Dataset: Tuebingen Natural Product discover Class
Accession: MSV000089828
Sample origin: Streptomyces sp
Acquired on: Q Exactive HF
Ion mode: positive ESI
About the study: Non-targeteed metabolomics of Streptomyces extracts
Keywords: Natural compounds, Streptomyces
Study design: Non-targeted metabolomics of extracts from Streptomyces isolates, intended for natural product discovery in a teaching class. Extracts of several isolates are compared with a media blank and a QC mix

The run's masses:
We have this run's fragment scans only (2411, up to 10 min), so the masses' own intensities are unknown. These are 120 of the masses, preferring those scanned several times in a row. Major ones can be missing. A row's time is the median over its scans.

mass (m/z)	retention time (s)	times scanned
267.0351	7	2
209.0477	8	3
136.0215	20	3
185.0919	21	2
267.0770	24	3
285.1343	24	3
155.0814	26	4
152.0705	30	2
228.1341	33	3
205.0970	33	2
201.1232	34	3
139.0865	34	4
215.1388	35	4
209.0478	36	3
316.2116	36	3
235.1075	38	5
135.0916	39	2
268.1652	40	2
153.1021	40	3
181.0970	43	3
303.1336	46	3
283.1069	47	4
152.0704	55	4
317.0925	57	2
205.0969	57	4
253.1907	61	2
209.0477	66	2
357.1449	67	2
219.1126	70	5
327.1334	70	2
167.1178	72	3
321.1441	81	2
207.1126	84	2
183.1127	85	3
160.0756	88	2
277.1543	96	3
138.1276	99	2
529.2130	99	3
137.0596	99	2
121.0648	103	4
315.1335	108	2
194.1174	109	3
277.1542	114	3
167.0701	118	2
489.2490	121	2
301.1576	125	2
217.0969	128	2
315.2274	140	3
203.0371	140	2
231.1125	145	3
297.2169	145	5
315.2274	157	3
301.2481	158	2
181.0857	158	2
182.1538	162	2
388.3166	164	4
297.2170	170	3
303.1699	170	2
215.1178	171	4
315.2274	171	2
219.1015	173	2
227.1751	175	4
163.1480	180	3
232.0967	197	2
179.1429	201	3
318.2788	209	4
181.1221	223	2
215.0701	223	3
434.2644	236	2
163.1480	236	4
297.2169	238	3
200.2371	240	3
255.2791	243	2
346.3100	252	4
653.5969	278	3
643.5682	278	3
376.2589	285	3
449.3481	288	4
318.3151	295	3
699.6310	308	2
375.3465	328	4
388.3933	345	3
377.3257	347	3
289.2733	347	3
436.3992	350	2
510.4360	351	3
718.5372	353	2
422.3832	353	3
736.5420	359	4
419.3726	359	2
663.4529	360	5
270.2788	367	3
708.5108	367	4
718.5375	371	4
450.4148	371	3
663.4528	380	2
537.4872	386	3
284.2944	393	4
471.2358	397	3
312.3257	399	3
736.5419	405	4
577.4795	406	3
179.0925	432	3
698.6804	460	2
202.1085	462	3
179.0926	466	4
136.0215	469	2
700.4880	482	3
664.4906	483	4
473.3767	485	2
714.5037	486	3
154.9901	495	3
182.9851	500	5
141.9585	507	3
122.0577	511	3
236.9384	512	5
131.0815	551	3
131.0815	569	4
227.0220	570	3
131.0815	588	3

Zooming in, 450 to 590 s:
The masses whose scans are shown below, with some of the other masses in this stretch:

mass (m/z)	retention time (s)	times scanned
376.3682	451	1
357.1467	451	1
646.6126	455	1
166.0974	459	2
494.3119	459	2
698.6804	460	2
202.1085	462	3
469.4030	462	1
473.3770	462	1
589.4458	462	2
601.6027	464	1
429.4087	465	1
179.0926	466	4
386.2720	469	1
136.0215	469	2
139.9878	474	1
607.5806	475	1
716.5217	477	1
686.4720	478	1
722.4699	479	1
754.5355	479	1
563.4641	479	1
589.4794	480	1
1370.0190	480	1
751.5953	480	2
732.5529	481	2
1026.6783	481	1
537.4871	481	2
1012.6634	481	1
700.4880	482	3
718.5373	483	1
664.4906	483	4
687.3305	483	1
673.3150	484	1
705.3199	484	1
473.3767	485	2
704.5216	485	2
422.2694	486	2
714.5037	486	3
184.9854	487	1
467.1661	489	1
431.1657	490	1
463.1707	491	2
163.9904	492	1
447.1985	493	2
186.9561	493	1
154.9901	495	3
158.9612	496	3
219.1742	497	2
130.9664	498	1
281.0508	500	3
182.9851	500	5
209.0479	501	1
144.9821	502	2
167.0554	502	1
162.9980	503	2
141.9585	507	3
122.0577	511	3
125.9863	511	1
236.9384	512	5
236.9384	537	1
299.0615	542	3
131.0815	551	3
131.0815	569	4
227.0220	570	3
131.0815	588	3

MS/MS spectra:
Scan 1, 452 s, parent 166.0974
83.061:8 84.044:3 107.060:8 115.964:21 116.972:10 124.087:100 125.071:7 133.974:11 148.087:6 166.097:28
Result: C8H12N3O+; most likely C8H11N3O as [M+H]+. No structure assigned.

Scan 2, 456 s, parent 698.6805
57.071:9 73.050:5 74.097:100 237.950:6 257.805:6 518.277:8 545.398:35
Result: Best ion formula, uncertain: C47H88NO2+.

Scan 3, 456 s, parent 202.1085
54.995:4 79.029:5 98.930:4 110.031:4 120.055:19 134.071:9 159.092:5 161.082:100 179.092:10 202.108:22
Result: Fragments: 161.082 C8H9N4+, 120.055 C6H6N3+. Composition C10H12N5+; not identified further.

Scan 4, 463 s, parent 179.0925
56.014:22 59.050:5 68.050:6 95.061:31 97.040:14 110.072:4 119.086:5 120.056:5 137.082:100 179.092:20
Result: Composition C8H11N4O+; not identified further.

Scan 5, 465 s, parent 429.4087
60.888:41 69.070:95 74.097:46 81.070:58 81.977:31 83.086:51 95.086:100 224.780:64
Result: Best ion formula, uncertain: C30H53O+.

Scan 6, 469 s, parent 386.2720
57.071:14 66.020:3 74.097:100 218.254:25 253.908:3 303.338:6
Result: Ranked ion formulas (unconfirmed): C21H40NO3S+, score 0.43. Small ions: 74.097 C4H12N+.

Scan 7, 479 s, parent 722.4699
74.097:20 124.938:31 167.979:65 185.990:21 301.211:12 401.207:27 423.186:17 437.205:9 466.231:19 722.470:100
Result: Small ions: 74.097 C4H12N+.

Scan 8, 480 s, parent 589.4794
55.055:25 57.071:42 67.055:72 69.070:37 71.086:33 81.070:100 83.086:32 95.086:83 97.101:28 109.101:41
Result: Small ions: 109.101 C8H13+, 95.086 C7H11+, 83.086 C6H11+, 81.070 C6H9+, 71.086 C5H11+.

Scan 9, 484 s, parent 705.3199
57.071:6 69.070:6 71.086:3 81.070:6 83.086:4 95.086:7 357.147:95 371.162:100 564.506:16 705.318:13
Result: Small ions: 95.086 C7H11+, 81.070 C6H9+.

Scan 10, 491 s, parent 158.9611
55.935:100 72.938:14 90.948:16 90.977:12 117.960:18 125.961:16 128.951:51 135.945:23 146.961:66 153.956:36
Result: Likely inorganic or metal-containing ion.

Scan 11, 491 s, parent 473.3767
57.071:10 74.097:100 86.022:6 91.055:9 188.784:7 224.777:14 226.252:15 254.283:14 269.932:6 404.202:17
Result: Ranked ion formulas (unconfirmed): C26H53N2O3S+, score 0.09. Small ions: 91.055 C7H7+, 74.097 C4H12N+.

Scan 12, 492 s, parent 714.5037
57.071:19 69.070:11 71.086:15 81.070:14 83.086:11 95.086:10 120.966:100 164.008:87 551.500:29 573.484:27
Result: Fragment formulas: 551.500 C33H68NaO4+, 164.008 C2H8NNaO4P+, 57.071 C4H9+. Composition C37H74NNaO8P+; not identified further. Likely class: Glycerophospholipids.

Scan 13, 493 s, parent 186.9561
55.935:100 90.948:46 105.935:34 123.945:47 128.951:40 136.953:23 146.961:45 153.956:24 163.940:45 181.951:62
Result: Likely inorganic or metal-containing ion.

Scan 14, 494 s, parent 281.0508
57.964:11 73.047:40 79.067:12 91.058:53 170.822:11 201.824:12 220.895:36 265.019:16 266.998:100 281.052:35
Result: Likely siloxane background ion.

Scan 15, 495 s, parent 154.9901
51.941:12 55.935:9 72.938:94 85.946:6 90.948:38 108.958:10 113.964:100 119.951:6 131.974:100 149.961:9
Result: Likely inorganic or metal-containing ion.

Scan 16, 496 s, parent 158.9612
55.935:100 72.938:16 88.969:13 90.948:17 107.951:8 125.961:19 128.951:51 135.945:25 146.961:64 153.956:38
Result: Likely inorganic or metal-containing ion.

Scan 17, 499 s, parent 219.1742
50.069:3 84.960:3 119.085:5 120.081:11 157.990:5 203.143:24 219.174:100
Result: Small ions: 119.085 C9H11+.

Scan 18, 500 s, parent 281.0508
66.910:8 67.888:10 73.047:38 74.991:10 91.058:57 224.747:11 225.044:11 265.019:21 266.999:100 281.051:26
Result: Likely siloxane background ion.

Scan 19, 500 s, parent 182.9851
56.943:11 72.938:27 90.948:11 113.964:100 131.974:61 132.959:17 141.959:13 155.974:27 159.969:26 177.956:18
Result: Likely inorganic or metal-containing ion.

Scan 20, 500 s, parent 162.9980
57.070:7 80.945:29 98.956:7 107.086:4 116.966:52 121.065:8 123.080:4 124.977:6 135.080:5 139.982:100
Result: Likely inorganic or metal-containing ion.

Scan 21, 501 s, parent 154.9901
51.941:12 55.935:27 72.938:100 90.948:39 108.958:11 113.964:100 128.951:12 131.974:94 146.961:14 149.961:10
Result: Likely inorganic or metal-containing ion.

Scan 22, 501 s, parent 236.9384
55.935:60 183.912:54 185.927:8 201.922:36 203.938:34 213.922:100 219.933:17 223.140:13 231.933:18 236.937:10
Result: Likely inorganic or metal-containing ion.

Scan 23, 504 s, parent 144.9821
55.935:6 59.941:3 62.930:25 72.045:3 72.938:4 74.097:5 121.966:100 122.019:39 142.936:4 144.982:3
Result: Likely inorganic or metal-containing ion.

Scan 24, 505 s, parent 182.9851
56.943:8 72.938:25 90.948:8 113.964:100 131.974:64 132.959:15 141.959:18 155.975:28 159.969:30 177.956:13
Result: Likely inorganic or metal-containing ion.

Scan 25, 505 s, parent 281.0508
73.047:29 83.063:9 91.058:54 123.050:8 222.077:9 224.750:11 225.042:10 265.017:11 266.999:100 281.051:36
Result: Likely siloxane background ion.

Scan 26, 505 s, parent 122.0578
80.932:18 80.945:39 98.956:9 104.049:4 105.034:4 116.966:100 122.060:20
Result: Likely inorganic or metal-containing ion.

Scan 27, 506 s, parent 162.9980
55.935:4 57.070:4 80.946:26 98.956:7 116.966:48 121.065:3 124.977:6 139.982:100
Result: Likely inorganic or metal-containing ion.

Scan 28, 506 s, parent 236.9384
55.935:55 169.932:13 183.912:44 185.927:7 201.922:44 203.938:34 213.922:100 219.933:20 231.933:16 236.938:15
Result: Likely inorganic or metal-containing ion.

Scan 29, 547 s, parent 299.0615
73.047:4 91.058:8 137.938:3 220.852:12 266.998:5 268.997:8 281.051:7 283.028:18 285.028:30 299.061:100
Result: Likely metal adduct ion.

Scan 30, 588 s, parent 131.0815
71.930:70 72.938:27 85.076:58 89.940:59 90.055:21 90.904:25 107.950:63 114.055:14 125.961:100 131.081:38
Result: Fragment formulas: 114.055 C5H8NO2+, 90.055 C3H8NO2+, 85.076 C4H9N2+. C5H11N2O2+; most likely C5H10N2O2 as [M+H]+. No structure assigned. Some main peaks are unassigned, so the spectrum may be mixed.

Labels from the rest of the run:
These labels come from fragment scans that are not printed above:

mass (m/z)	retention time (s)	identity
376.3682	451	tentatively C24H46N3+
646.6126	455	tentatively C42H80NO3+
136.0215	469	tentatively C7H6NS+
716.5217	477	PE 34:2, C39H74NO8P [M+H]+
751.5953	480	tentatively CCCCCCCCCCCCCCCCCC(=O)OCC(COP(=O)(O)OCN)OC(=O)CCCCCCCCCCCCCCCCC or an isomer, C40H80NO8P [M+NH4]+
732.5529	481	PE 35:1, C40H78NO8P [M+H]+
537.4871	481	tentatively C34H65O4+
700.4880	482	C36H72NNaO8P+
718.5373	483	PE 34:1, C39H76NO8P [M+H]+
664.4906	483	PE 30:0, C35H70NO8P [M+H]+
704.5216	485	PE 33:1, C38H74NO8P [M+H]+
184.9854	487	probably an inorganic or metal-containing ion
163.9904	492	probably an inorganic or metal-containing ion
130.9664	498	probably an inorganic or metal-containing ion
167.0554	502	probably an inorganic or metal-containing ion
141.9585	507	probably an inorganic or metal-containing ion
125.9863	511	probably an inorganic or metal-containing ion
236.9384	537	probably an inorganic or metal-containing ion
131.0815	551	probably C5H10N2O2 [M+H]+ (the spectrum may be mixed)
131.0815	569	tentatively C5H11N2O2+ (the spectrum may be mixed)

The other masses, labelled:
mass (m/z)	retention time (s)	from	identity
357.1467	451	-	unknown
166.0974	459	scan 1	probably C8H11N3O [M+H]+
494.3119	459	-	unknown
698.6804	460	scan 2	tentatively C47H88NO2+
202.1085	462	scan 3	C10H12N5+
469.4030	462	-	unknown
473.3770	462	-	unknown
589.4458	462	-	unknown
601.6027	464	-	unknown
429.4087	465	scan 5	tentatively C30H53O+
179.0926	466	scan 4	C8H11N4O+
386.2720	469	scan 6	unknown
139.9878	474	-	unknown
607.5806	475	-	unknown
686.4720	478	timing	probably [M+Na]+ of the molecule that gives 664.4906 (PE 30:0)
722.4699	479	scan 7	unknown
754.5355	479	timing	probably [M+Na]+ of the molecule that gives 732.5529 (PE 35:1)
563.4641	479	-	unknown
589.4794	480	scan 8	unknown
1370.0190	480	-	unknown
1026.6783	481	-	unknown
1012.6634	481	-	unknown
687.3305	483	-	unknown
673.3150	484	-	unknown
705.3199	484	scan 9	unknown
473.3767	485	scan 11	unknown
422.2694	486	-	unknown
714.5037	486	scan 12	C37H74NNaO8P+
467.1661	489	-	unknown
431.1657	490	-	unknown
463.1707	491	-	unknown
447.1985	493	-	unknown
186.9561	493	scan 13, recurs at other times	probably an inorganic or metal-containing ion (perhaps background, or a peak's tail)
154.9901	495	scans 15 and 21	probably an inorganic or metal-containing ion
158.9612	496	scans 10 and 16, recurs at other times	probably an inorganic or metal-containing ion (perhaps background, or a peak's tail)
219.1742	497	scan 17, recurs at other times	unknown (perhaps background, or a peak's tail)
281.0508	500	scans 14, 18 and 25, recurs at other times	probably a siloxane background ion (perhaps background, or a peak's tail)
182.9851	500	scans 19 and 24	probably an inorganic or metal-containing ion
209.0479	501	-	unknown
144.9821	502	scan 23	probably an inorganic or metal-containing ion
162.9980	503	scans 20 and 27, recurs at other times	probably an inorganic or metal-containing ion (perhaps background, or a peak's tail)
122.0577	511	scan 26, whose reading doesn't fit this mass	unknown
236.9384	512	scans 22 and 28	probably an inorganic or metal-containing ion
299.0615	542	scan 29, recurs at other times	probably a metal adduct ion (perhaps background, or a peak's tail)
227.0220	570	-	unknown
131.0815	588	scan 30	probably C5H10N2O2 [M+H]+ (the spectrum may be mixed)

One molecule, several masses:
- At 481 s, 2 masses probably come from one molecule, PE 35:1 (C40H78NO8P): 732.5529 [M+H]+ and 754.5355 [M+Na]+.
- At 483 s, 2 masses probably come from one molecule, PE 30:0 (C35H70NO8P): 664.4906 [M+H]+ and 686.4720 [M+Na]+.